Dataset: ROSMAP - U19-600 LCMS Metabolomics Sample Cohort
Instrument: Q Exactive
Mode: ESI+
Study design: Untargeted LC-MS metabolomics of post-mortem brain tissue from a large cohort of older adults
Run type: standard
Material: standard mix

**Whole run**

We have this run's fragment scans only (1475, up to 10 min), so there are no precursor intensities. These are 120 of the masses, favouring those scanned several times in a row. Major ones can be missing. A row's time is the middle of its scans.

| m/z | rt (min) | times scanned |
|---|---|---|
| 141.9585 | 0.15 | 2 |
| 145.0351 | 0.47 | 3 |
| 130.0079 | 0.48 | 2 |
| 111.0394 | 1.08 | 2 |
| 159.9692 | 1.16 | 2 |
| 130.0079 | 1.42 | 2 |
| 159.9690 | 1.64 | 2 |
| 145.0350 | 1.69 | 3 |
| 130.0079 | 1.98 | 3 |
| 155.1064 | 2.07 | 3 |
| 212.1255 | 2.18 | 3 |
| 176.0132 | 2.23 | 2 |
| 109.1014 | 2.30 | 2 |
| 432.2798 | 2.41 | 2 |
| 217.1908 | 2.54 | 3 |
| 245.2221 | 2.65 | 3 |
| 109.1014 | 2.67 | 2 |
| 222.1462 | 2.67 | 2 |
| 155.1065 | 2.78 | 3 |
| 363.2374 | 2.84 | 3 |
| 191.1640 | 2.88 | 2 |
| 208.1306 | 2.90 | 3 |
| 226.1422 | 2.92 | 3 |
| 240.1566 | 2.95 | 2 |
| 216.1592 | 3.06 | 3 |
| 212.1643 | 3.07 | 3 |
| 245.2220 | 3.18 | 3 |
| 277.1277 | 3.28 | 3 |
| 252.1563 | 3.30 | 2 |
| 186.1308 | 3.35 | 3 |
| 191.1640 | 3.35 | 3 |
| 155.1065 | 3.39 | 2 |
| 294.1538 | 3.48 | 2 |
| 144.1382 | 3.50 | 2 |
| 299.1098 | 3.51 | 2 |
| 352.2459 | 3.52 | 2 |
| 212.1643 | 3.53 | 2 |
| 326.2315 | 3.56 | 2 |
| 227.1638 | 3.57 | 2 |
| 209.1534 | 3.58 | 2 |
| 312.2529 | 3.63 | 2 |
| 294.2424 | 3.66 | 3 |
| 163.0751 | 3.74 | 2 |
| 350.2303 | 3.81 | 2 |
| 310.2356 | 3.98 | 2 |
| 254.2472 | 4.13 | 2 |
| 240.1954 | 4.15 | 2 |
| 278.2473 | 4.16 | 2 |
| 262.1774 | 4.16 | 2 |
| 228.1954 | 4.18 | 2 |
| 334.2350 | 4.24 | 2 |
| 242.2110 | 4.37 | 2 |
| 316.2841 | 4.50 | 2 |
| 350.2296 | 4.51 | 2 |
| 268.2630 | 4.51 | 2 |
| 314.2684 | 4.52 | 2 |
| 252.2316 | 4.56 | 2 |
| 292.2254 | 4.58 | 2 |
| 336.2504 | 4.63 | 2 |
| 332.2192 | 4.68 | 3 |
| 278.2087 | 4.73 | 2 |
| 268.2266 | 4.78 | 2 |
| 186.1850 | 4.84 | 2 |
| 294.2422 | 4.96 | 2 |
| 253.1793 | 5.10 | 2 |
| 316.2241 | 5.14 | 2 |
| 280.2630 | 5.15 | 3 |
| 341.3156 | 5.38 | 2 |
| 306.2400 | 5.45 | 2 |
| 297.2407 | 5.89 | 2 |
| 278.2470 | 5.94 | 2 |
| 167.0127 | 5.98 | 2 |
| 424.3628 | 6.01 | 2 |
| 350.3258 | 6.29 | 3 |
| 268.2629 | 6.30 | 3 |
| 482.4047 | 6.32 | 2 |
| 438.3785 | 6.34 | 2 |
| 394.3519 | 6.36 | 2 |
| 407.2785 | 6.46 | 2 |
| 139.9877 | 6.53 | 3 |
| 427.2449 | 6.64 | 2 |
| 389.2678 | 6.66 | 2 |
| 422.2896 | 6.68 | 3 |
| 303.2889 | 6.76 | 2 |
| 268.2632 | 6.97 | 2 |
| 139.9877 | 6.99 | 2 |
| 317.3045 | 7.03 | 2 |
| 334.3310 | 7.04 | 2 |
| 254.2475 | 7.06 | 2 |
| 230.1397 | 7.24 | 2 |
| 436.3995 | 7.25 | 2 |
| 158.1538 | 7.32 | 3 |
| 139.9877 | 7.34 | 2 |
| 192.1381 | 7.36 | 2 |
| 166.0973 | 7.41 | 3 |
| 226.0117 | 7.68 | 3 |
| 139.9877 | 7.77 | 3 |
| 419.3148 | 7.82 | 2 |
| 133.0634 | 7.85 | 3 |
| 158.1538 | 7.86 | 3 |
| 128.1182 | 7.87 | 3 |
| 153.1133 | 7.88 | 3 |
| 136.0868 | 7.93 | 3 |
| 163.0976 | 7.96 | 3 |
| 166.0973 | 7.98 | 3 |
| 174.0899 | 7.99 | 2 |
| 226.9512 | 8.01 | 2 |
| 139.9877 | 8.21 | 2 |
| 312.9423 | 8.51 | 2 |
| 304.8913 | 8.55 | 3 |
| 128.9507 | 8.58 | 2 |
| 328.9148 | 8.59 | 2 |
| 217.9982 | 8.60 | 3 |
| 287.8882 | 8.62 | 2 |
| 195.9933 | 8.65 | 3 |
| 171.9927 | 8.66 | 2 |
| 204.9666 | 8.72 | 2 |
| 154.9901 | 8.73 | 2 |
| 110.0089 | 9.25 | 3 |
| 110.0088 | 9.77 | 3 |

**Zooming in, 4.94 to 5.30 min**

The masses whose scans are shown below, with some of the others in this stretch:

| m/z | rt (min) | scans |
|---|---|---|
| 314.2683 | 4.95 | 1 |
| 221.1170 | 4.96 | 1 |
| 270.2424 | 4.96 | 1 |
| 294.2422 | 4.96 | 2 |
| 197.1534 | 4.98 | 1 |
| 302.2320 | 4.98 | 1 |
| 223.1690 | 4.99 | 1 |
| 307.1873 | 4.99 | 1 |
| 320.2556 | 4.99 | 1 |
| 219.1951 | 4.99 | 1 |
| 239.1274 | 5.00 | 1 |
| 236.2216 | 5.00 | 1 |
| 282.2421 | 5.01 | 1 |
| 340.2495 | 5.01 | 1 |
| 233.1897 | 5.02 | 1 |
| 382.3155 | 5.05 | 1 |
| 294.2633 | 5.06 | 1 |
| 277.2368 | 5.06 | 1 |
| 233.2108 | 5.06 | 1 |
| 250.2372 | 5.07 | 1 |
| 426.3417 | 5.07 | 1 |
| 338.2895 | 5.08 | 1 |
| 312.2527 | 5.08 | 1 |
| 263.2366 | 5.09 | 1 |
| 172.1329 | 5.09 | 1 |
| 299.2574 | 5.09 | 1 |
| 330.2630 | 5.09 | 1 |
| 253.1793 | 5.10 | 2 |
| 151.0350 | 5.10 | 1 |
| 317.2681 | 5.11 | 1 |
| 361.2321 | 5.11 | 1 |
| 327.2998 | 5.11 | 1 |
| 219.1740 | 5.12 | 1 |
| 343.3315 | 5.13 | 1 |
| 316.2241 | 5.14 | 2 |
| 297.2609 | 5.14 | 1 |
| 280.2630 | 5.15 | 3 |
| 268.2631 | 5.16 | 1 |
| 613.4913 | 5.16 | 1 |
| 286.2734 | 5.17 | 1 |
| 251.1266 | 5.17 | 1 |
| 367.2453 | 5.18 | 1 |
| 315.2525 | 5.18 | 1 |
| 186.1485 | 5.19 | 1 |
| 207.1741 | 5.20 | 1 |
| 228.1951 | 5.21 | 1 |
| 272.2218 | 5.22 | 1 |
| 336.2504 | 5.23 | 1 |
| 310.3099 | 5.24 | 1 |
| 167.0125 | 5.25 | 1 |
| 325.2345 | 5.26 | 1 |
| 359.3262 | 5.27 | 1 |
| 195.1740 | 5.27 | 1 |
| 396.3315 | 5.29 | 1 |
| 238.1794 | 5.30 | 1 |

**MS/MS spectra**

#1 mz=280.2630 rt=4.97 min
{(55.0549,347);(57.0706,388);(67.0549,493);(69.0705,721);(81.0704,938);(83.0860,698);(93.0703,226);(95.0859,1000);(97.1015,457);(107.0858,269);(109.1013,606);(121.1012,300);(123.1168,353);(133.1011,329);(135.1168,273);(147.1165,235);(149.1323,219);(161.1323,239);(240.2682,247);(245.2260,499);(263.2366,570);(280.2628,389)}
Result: Composition C18H34NO+; not identified further. Estimated probability 1.00.
Annotated peaks: m/z 280.2628 C18H34NO+ (precursor); m/z 263.2366 C18H31O+ (NH3 lost); m/z 245.2260 C18H29+ (H2O + NH3 lost); m/z 149.1323 C11H17+; m/z 147.1165 C11H15+; m/z 135.1168 C10H15+; m/z 133.1011 C10H13+; m/z 123.1168 C9H15+; m/z 121.1012 C9H13+; m/z 109.1013 C8H13+; m/z 107.0858 C8H11+; m/z 97.1015 C7H13+; m/z 95.0859 C7H11+; m/z 93.0703 C7H9+; m/z 83.0860 C6H11+; m/z 81.0704 C6H9+; m/z 69.0705 C5H9+; m/z 67.0549 C5H7+; m/z 57.0706 C4H9+; m/z 55.0549 C4H7+

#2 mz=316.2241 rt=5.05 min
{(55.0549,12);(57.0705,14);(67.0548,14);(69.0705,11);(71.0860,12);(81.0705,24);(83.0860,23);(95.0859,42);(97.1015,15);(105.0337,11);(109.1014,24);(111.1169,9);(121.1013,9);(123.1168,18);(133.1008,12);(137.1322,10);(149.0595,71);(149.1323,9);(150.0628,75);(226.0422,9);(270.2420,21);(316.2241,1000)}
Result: Composition C18H31NNaO2+; not identified further. Another ion of the same compound would help confirm this. Estimated probability 0.96.
Annotated peaks: m/z 316.2241 C18H31NNaO2+ (precursor); m/z 149.1323 C11H17+; m/z 149.0595 C9H9O2+; m/z 137.1322 C10H17+; m/z 133.1008 C10H13+; m/z 123.1168 C9H15+; m/z 121.1013 C9H13+; m/z 111.1169 C8H15+; m/z 109.1014 C8H13+; m/z 105.0337 C7H5O+; m/z 97.1015 C7H13+; m/z 95.0859 C7H11+; m/z 83.0860 C6H11+; m/z 81.0705 C6H9+; m/z 71.0860 C5H11+; m/z 69.0705 C5H9+; m/z 67.0548 C5H7+; m/z 57.0705 C4H9+; m/z 55.0549 C4H7+

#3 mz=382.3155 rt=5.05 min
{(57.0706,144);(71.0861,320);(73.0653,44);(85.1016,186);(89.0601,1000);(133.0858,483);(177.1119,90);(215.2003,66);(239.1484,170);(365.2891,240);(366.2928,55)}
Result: [M+NH4]+ of C19H40O6; a weak lead is 3,6,9,12,15-Pentaoxatetracosan-1-ol, CCCCCCCCCOCCOCCOCCOCCOCCO or something close to it. Estimated probability 0.51.
Annotated peaks: m/z 365.2891 C19H41O6+ (NH3 lost); m/z 239.1484 C10H23O6+; m/z 177.1119 C8H17O4+; m/z 133.0858 C6H13O3+; m/z 89.0601 C4H9O2+; m/z 85.1016 C6H13+; m/z 73.0653 C4H9O+; m/z 71.0861 C5H11+; m/z 57.0706 C4H9+
Possible structures for C19H40O6 [M+NH4]+ (probability): 3,6,9,12,15-Pentaoxatetracosan-1-ol, CCCCCCCCCOCCOCCOCCOCCOCCO 0.37; CCC(C)CCCCCOCCOCCOCCOCCOCCO 0.07; CCCCCCC(C)COCCOCCOCCOCCOCCO 0.07; CCCC(C)CCCCOCCOCCOCCOCCOCCO 0.05; CCCCCC(C)CCOCCOCCOCCOCCOCCO 0.05; not listed 0.39

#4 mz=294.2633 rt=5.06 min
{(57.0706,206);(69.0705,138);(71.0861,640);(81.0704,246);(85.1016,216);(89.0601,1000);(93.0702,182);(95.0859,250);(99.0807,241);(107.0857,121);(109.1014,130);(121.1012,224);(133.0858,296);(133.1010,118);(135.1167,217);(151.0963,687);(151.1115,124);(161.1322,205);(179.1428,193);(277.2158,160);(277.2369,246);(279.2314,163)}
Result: C15H36NO4+; most likely C15H32O4 as [M+NH4]+. No structure assigned. Estimated probability 0.99.
Annotated peaks: m/z 277.2369 C15H33O4+ (NH3 lost); m/z 161.1322 C12H17+; m/z 151.1115 C10H15O+; m/z 151.0963 C6H15O4+; m/z 135.1167 C10H15+; m/z 133.1010 C10H13+; m/z 121.1012 C9H13+; m/z 109.1014 C8H13+; m/z 107.0857 C8H11+; m/z 99.0807 C6H11O+; m/z 95.0859 C7H11+; m/z 93.0702 C7H9+; m/z 85.1016 C6H13+; m/z 81.0704 C6H9+; m/z 71.0861 C5H11+; m/z 69.0705 C5H9+; m/z 57.0706 C4H9+
Possible structures for C15H32O4 [M+NH4]+ (probability): 2-[2-(2-nonoxyethoxy)ethoxy]ethanol, CCCCCCCCCOCCOCCOCCO 0.22; 2-[2-[2-(6-methyloctoxy)ethoxy]ethoxy]ethanol, CCC(C)CCCCCOCCOCCOCCO 0.04; not listed 0.74

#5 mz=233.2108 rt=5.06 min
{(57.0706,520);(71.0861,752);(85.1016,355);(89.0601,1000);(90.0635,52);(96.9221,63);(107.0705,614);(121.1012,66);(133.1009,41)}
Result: Tentatively 2-(2-nonoxyethoxy)ethanol, CCCCCCCCCOCCOCCO (C13H28O3, [M+H]+). Estimated probability 0.57.
Annotated peaks: m/z 121.1012 C9H13+; m/z 107.0705 C4H11O3+; m/z 85.1016 C6H13+; m/z 71.0861 C5H11+; m/z 57.0706 C4H9+
Possible structures for C13H28O3 [M+H]+ (probability): 2-(2-nonoxyethoxy)ethanol, CCCCCCCCCOCCOCCO 0.57; 2-[2-(7-methyloctoxy)ethoxy]ethanol, CC(C)CCCCCCOCCOCCO 0.04; not listed 0.39

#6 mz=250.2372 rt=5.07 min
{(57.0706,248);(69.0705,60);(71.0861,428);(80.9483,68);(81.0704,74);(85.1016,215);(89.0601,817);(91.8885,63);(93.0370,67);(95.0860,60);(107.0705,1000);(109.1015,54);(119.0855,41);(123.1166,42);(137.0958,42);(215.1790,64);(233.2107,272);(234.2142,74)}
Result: Appears at about the same time as scan 5, and the two masses fit one molecule, C13H28O3, as [M+H]+ there and [M+NH4]+ here. So this ion is probably C13H32NO3+.
Annotated peaks: m/z 233.2107 C13H29O3+ (NH3 lost); m/z 123.1166 C9H15+; m/z 109.1015 C8H13+; m/z 107.0705 C4H11O3+; m/z 95.0860 C7H11+; m/z 85.1016 C6H13+; m/z 81.0704 C6H9+; m/z 71.0861 C5H11+; m/z 69.0705 C5H9+; m/z 57.0706 C4H9+
Possible structures for C13H28O3 [M+NH4]+ (probability): 2-(2-nonoxyethoxy)ethanol, CCCCCCCCCOCCOCCO 0.41; 2-[2-(7-methyloctoxy)ethoxy]ethanol, CC(C)CCCCCCOCCOCCO 0.09; 2-[2-(6-methyloctoxy)ethoxy]ethanol, CCC(C)CCCCCOCCOCCO 0.04; not listed 0.46

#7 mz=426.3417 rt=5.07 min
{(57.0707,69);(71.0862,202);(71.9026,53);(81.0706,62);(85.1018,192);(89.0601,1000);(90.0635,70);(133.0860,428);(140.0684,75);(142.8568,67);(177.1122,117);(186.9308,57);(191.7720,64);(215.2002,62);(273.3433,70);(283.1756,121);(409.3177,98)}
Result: [M+NH4]+ of C21H44O7; a weak lead is CCCCCCCCCOCCOCCOCCOCCOCCOCCO or something close to it. Estimated probability 0.51.
Annotated peaks: m/z 409.3177 C21H45O7+ (NH3 lost); m/z 283.1756 C12H27O7+; m/z 215.2002 C13H27O2+; m/z 177.1122 C8H17O4+; m/z 133.0860 C6H13O3+; m/z 89.0601 C4H9O2+; m/z 85.1018 C6H13+; m/z 81.0706 C6H9+; m/z 71.0862 C5H11+; m/z 57.0707 C4H9+
Possible structures for C21H44O7 [M+NH4]+ (probability): CCCCCCCCCOCCOCCOCCOCCOCCOCCO 0.37; CC(C)CCCCCCOCCOCCOCCOCCOCCOCCO (in silico) 0.04; not listed 0.59

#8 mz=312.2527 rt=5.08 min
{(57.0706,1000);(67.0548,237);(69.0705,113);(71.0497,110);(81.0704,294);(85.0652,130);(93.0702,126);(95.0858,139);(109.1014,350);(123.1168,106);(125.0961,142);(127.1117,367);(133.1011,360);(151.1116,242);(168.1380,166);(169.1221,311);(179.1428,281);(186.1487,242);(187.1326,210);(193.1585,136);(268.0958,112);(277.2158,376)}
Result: Composition C18H34NO3+; not identified further. Estimated probability 1.00.
Annotated peaks: m/z 277.2158 C18H29O2+ (H2O + NH3 lost); m/z 193.1585 C13H21O+; m/z 187.1326 C10H19O3+; m/z 186.1487 C10H20NO2+; m/z 179.1428 C12H19O+; m/z 169.1221 C10H17O2+; m/z 168.1380 C10H18NO+; m/z 151.1116 C10H15O+; m/z 133.1011 C10H13+; m/z 127.1117 C8H15O+; m/z 125.0961 C8H13O+; m/z 123.1168 C9H15+; m/z 109.1014 C8H13+; m/z 95.0858 C7H11+; m/z 93.0702 C7H9+; m/z 85.0652 C5H9O+; m/z 81.0704 C6H9+; m/z 71.0497 C4H7O+; m/z 69.0705 C5H9+; m/z 67.0548 C5H7+; m/z 57.0706 C4H9+

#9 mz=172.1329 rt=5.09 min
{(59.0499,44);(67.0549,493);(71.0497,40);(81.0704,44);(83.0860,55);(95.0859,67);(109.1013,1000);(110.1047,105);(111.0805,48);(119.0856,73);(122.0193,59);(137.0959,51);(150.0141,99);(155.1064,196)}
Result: C9H18NO2+; most likely C9H14O2 as [M+NH4]+. No structure assigned. Estimated probability 0.95.
Annotated peaks: m/z 155.1064 C9H15O2+ (NH3 lost); m/z 137.0959 C9H13O+ (H2O + NH3 lost); m/z 119.0856 C9H11+ (2 H2O + NH3 lost); m/z 111.0805 C7H11O+ (C2H7NO lost); m/z 109.1013 C8H13+ (CH5NO2 lost); m/z 95.0859 C7H11+ (C2H7NO2 lost); m/z 83.0860 C6H11+ (C3H7NO2 lost); m/z 81.0704 C6H9+ (C3H9NO2 lost); m/z 71.0497 C4H7O+; m/z 67.0549 C5H7+; m/z 59.0499 C3H7O+

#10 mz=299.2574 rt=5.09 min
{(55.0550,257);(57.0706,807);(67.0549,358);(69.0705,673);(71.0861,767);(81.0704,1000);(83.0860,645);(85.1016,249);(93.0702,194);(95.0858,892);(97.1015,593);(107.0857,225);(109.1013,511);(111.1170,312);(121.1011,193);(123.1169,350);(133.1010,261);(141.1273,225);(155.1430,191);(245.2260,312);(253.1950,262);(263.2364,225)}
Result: C18H35O3+; most likely C18H34O3 as [M+H]+. No structure assigned. Estimated probability 0.84.
Annotated peaks: m/z 263.2364 C18H31O+ (2 H2O lost); m/z 245.2260 C18H29+ (3 H2O lost); m/z 155.1430 C10H19O+; m/z 141.1273 C9H17O+; m/z 133.1010 C10H13+; m/z 123.1169 C9H15+; m/z 121.1011 C9H13+; m/z 111.1170 C8H15+; m/z 109.1013 C8H13+; m/z 107.0857 C8H11+; m/z 97.1015 C7H13+; m/z 95.0858 C7H11+; m/z 93.0702 C7H9+; m/z 85.1016 C6H13+; m/z 83.0860 C6H11+; m/z 81.0704 C6H9+; m/z 71.0861 C5H11+; m/z 69.0705 C5H9+; m/z 67.0549 C5H7+; m/z 57.0706 C4H9+; m/z 55.0550 C4H7+
Possible structures for C18H34O3 [M+H]+ (probability): 9-Oxooctadecanoic acid, CCCCCCCCCC(=O)CCCCCCCC(=O)O 0.46; 10-Oxooctadecanoic acid, CCCCCCCCC(=O)CCCCCCCCC(=O)O 0.05; FA 18:1+1O, CCCCCCCCC1OC1CCCCCCCC(=O)O 0.04; not listed 0.45

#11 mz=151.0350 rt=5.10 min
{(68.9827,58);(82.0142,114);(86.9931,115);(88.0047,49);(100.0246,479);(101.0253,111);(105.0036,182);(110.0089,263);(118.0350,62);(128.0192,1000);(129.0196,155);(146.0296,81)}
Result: Likely magnesium adduct ion: MgC5H7N2O2+. Estimated probability 0.79.

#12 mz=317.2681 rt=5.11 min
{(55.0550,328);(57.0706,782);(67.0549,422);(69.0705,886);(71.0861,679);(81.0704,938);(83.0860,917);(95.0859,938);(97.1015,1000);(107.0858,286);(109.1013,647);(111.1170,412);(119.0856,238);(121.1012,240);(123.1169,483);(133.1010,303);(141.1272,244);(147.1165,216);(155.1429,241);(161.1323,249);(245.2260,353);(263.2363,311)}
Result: C18H36O4, [M+H]+: 9,10-Dihydroxystearic acid or an isomer (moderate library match). CCCCCCCCC(O)C(O)CCCCCCCC(=O)O Shorthand FA 18:0;O2. Branching and double-bond position are not determined by this spectrum.
Annotated peaks: m/z 263.2363 C18H31O+ (3 H2O lost); m/z 109.1013 C8H13+; m/z 97.1015 C7H13+; m/z 95.0859 C7H11+; m/z 83.0860 C6H11+; m/z 81.0704 C6H9+; m/z 71.0861 C5H11+; m/z 69.0705 C5H9+; m/z 67.0549 C5H7+; m/z 57.0706 C4H9+; m/z 55.0550 C4H7+

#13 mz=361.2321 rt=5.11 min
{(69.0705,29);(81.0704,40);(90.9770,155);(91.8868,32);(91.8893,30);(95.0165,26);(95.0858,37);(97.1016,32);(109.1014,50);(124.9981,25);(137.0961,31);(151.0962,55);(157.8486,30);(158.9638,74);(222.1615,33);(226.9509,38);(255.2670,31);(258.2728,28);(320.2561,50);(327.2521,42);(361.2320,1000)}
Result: Appears at about the same time as scan 12, and together they fit one molecule, C18H36O4, as [M+H]+ there and [M+2Na-H]+ here. Going by this scan only: Small ions: 137.0961 C9H13O+, 109.1014 C8H13+, 97.1016 C7H13+, 95.0858 C7H11+, 81.0704 C6H9+, 69.0705 C5H9+.

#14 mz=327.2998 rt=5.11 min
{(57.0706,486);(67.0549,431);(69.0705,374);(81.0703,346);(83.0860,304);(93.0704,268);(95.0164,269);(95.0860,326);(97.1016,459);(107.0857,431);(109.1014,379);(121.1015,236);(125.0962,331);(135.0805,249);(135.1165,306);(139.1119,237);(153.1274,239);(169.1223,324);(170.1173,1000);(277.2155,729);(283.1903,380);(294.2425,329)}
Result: Composition C19H39N2O2+; not identified further. Another ion of the same compound would help confirm this. Estimated probability 0.91.
Annotated peaks: m/z 170.1173 C9H16NO2+; m/z 169.1223 C10H17O2+; m/z 153.1274 C10H17O+; m/z 139.1119 C9H15O+; m/z 135.1165 C10H15+; m/z 135.0805 C9H11O+; m/z 125.0962 C8H13O+; m/z 121.1015 C9H13+; m/z 109.1014 C8H13+; m/z 107.0857 C8H11+; m/z 97.1016 C7H13+; m/z 95.0860 C7H11+; m/z 93.0704 C7H9+; m/z 83.0860 C6H11+; m/z 81.0703 C6H9+; m/z 69.0705 C5H9+; m/z 67.0549 C5H7+; m/z 57.0706 C4H9+

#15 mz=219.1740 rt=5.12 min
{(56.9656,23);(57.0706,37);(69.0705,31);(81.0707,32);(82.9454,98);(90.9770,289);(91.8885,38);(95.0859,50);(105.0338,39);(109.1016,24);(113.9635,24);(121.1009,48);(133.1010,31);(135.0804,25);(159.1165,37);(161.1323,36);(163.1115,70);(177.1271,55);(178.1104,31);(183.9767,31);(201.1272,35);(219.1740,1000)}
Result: Composition C15H23O+; not identified further.

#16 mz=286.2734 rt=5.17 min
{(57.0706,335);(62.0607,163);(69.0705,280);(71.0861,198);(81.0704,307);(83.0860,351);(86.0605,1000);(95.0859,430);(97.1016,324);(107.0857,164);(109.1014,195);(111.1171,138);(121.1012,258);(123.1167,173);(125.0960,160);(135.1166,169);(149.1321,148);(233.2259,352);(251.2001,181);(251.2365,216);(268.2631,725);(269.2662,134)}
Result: Composition C17H36NO2+; not identified further. Estimated probability 1.00.
Annotated peaks: m/z 268.2631 C17H34NO+ (H2O lost); m/z 251.2365 C17H31O+ (H2O + NH3 lost); m/z 233.2259 C17H29+ (2 H2O + NH3 lost); m/z 149.1321 C11H17+; m/z 135.1166 C10H15+; m/z 125.0960 C8H13O+; m/z 123.1167 C9H15+; m/z 121.1012 C9H13+; m/z 111.1171 C8H15+; m/z 109.1014 C8H13+; m/z 107.0857 C8H11+; m/z 97.1016 C7H13+; m/z 95.0859 C7H11+; m/z 83.0860 C6H11+; m/z 81.0704 C6H9+; m/z 71.0861 C5H11+; m/z 69.0705 C5H9+; m/z 57.0706 C4H9+

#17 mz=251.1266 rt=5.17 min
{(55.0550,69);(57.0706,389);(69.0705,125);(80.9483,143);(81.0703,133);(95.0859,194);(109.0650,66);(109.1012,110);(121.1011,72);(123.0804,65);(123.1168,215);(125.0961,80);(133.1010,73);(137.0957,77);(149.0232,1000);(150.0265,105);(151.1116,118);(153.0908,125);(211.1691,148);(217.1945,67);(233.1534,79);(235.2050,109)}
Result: Best ion formula, uncertain: C14H19O4+. Estimated probability 0.68.
Annotated peaks: m/z 153.0908 C9H13O2+ (C5H6O2 lost); m/z 151.1116 C10H15O+; m/z 149.0232 C8H5O3+; m/z 137.0957 C9H13O+; m/z 133.1010 C10H13+; m/z 125.0961 C8H13O+; m/z 123.1168 C9H15+; m/z 123.0804 C8H11O+; m/z 121.1011 C9H13+; m/z 109.1012 C8H13+; m/z 109.0650 C7H9O+; m/z 95.0859 C7H11+; m/z 81.0703 C6H9+; m/z 69.0705 C5H9+; m/z 57.0706 C4H9+; m/z 55.0550 C4H7+

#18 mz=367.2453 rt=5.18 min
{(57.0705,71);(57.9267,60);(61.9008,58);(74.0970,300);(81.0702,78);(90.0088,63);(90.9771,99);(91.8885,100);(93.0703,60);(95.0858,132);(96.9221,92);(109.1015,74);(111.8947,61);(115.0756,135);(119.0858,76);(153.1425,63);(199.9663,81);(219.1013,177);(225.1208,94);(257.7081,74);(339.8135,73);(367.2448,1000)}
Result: Best ion formula, uncertain: C19H36NaO5+. Another ion of the same compound would help confirm this.

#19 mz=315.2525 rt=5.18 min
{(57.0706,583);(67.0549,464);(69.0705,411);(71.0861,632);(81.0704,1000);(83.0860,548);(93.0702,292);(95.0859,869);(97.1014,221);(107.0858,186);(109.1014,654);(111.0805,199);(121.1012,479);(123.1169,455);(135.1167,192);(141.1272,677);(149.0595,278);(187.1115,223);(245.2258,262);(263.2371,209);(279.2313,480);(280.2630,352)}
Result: C18H35O4+; most likely C18H34O4 as [M+H]+. No structure assigned. Estimated probability 0.83.
Annotated peaks: m/z 279.2313 C18H31O2+ (2 H2O lost); m/z 141.1272 C9H17O+; m/z 135.1167 C10H15+; m/z 123.1169 C9H15+; m/z 121.1012 C9H13+; m/z 111.0805 C7H11O+; m/z 109.1014 C8H13+; m/z 107.0858 C8H11+; m/z 97.1014 C7H13+; m/z 95.0859 C7H11+; m/z 93.0702 C7H9+; m/z 83.0860 C6H11+; m/z 81.0704 C6H9+; m/z 71.0861 C5H11+; m/z 69.0705 C5H9+; m/z 67.0549 C5H7+; m/z 57.0706 C4H9+

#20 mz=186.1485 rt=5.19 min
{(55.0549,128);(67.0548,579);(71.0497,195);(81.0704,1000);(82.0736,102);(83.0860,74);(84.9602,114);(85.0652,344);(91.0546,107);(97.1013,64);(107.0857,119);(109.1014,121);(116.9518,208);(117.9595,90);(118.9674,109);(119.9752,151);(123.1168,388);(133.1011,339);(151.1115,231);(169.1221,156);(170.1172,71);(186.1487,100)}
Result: Composition C10H20NO2+; not identified further. Estimated probability 1.00.
Annotated peaks: m/z 186.1487 C10H20NO2+ (precursor); m/z 170.1172 C9H16NO2+ (CH4 lost); m/z 169.1221 C10H17O2+ (NH3 lost); m/z 151.1115 C10H15O+ (H2O + NH3 lost); m/z 133.1011 C10H13+ (2 H2O + NH3 lost); m/z 123.1168 C9H15+ (CH5NO2 lost); m/z 109.1014 C8H13+ (C2H7NO2 lost); m/z 107.0857 C8H11+; m/z 97.1013 C7H13+ (C3H7NO2 lost); m/z 91.0546 C7H7+; m/z 85.0652 C5H9O+; m/z 83.0860 C6H11+; m/z 81.0704 C6H9+; m/z 71.0497 C4H7O+; m/z 67.0548 C5H7+; m/z 55.0549 C4H7+

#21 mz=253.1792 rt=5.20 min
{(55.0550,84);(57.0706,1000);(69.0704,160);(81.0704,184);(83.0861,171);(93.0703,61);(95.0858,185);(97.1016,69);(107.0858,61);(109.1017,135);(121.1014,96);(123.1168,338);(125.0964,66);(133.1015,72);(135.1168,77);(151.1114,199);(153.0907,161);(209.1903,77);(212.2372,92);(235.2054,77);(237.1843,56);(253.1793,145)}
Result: Composition C15H25O3+; not identified further. Estimated probability 1.00.
Annotated peaks: m/z 253.1793 C15H25O3+ (precursor); m/z 209.1903 C14H25O+ (CO2 lost); m/z 153.0907 C9H13O2+; m/z 151.1114 C10H15O+; m/z 135.1168 C10H15+; m/z 133.1015 C10H13+; m/z 125.0964 C8H13O+; m/z 123.1168 C9H15+; m/z 121.1014 C9H13+; m/z 109.1017 C8H13+; m/z 107.0858 C8H11+; m/z 97.1016 C7H13+; m/z 95.0858 C7H11+; m/z 93.0703 C7H9+; m/z 83.0861 C6H11+; m/z 81.0704 C6H9+; m/z 69.0704 C5H9+; m/z 57.0706 C4H9+; m/z 55.0550 C4H7+

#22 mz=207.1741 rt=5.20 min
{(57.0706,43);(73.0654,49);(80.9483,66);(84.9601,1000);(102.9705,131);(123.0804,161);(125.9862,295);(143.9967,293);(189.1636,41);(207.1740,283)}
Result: Composition C14H23O+; not identified further. Much of the strong signal is not assigned to this ion.

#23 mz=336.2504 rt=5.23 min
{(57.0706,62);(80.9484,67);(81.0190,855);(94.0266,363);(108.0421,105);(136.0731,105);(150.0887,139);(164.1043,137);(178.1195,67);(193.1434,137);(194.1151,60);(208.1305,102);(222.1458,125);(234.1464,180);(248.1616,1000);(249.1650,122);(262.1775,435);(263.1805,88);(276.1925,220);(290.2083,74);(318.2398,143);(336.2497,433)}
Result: C18H35NNaO3+; most likely C18H35NO3 as [M+Na]+. No structure assigned. Estimated probability 0.92.
Annotated peaks: m/z 336.2497 C18H35NNaO3+ (precursor); m/z 318.2398 C18H33NNaO2+ (H2O lost); m/z 262.1775 C14H25NNaO2+ (C4H10O lost); m/z 248.1616 C13H23NNaO2+ (C5H12O lost); m/z 234.1464 C12H21NNaO2+; m/z 222.1458 C11H21NNaO2+; m/z 208.1305 C10H19NNaO2+; m/z 194.1151 C9H17NNaO2+; m/z 178.1195 C9H17NNaO+; m/z 164.1043 C8H15NNaO+; m/z 150.0887 C7H13NNaO+; m/z 136.0731 C6H11NNaO+; m/z 108.0421 C4H7NNaO+; m/z 94.0266 C3H5NNaO+; m/z 57.0706 C4H9+

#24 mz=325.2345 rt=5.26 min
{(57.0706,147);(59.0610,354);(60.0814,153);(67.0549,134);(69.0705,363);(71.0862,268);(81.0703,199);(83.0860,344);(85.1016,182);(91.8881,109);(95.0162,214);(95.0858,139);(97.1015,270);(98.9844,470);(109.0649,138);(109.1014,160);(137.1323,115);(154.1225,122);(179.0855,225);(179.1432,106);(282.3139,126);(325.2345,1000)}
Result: Small ions: 109.1014 C8H13+, 109.0649 C7H9O+, 97.1015 C7H13+, 95.0858 C7H11+, 85.1016 C6H13+, 83.0860 C6H11+, 81.0703 C6H9+, 71.0862 C5H11+, 69.0705 C5H9+, 67.0549 C5H7+, 60.0814 C3H10N+, 59.0610 C2H7N2+.

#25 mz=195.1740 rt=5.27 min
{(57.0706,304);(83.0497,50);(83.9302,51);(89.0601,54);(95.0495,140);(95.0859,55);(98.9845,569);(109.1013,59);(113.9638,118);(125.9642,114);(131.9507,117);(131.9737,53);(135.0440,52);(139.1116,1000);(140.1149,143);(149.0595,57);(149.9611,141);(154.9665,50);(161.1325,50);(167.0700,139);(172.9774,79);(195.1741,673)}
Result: C13H23O+; most likely C13H22O as [M+H]+. No structure assigned. Estimated probability 0.90.
Annotated peaks: m/z 195.1741 C13H23O+ (precursor); m/z 161.1325 C12H17+; m/z 139.1116 C9H15O+ (C4H8 lost); m/z 109.1013 C8H13+ (C5H10O lost); m/z 95.0859 C7H11+; m/z 95.0495 C6H7O+; m/z 83.0497 C5H7O+; m/z 57.0706 C4H9+

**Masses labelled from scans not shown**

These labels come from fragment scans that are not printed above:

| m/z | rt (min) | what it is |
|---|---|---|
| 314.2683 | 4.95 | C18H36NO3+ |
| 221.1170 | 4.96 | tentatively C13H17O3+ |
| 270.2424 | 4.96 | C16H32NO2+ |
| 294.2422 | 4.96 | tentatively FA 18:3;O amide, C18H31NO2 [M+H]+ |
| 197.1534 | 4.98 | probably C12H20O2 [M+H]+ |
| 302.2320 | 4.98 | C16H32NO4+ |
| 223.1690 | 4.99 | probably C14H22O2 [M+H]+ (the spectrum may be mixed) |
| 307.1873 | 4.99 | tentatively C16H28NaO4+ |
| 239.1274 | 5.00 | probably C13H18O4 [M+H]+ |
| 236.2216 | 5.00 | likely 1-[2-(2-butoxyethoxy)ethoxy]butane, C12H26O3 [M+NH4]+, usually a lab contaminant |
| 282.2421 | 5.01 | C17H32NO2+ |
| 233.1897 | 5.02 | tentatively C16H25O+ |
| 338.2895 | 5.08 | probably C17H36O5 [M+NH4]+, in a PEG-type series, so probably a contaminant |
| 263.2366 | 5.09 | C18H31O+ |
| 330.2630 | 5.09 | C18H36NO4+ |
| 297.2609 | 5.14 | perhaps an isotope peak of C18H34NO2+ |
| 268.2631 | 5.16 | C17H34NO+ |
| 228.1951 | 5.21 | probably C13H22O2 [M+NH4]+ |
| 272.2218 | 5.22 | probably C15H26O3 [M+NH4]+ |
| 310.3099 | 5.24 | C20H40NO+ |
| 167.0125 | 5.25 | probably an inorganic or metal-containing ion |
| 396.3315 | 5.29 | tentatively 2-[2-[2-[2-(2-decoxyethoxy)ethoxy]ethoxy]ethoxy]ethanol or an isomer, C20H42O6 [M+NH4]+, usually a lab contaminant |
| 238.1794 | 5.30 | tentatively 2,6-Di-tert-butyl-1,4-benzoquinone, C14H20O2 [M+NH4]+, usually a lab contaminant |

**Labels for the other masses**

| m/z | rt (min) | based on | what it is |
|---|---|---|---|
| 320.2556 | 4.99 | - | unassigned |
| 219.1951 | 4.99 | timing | probably [M+H]+ of the molecule that gives 236.2216 (likely 1-[2-(2-butoxyethoxy)ethoxy]butane), usually a lab contaminant |
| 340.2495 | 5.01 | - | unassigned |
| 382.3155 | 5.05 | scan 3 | tentatively 3,6,9,12,15-Pentaoxatetracosan-1-ol or an isomer, C19H40O6 [M+NH4]+, usually a lab contaminant |
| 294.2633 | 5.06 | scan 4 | probably C15H32O4 [M+NH4]+, in a PEG-type series, so probably a contaminant |
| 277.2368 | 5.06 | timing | probably [M+H]+ of the molecule that gives 294.2633 (C15H32O4), in a PEG-type series, so probably a contaminant |
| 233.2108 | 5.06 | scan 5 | tentatively 2-(2-nonoxyethoxy)ethanol, C13H28O3 [M+H]+, usually a lab contaminant |
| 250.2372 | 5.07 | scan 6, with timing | probably [M+NH4]+ of the molecule that gives 233.2108 (tentatively 2-(2-nonoxyethoxy)ethanol), usually a lab contaminant |
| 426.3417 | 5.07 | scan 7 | tentatively CCCCCCCCCOCCOCCOCCOCCOCCOCCO or an isomer, C21H44O7 [M+NH4]+, usually a lab contaminant |
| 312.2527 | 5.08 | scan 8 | C18H34NO3+ |
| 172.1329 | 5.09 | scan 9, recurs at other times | probably C9H14O2 [M+NH4]+ (perhaps background, or a peak's tail) |
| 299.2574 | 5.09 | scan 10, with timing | probably [M+H-H2O]+ of the molecule that gives 317.2681 (tentatively 9,10-Dihydroxystearic acid or an isomer) |
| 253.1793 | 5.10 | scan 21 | C15H25O3+ |
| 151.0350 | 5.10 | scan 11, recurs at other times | probably a magnesium adduct ion (perhaps background, or a peak's tail) |
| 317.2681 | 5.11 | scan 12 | tentatively 9,10-Dihydroxystearic acid or an isomer, C18H36O4 [M+H]+ |
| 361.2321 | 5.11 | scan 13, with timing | probably [M+2Na-H]+ of the molecule that gives 317.2681 (tentatively 9,10-Dihydroxystearic acid or an isomer) |
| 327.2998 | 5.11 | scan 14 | probably C19H39N2O2+ |
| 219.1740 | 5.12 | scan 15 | probably C15H23O+ |
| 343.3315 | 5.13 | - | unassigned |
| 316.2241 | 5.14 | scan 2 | probably C18H31NNaO2+ |
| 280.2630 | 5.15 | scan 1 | C18H34NO+ |
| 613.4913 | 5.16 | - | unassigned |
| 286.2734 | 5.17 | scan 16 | C17H36NO2+ |
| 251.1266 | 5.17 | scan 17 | tentatively C14H19O4+ |
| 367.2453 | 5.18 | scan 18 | tentatively C19H36NaO5+ |
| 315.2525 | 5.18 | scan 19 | probably C18H34O4 [M+H]+ |
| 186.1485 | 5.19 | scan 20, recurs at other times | C10H20NO2+ (perhaps background, or a peak's tail) |
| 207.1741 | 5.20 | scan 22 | probably C14H23O+ (the spectrum may be mixed) |
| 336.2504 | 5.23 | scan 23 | probably C18H35NO3 [M+Na]+ |
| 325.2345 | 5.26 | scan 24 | unassigned |
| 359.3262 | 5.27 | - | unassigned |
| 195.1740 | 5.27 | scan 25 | probably C13H22O [M+H]+ |

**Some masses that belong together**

- At 5.00 min, 2 masses probably come from one molecule, likely 1-[2-(2-butoxyethoxy)ethoxy]butane (C12H26O3), usually a lab contaminant: 236.2216 [M+NH4]+ and 219.1951 [M+H]+.
- At 5.06 min, 2 masses probably come from one molecule, C15H32O4, in a PEG-type series, so probably a contaminant: 294.2633 [M+NH4]+ and 277.2368 [M+H]+.
- At 5.06 min, 2 masses probably come from one molecule, tentatively 2-(2-nonoxyethoxy)ethanol (C13H28O3), usually a lab contaminant: 233.2108 [M+H]+ and 250.2372 [M+NH4]+.
- At 5.11 min, 3 masses probably come from one molecule, tentatively 9,10-Dihydroxystearic acid or an isomer (C18H36O4): 317.2681 [M+H]+, 299.2574 [M+H-H2O]+ and 361.2321 [M+2Na-H]+.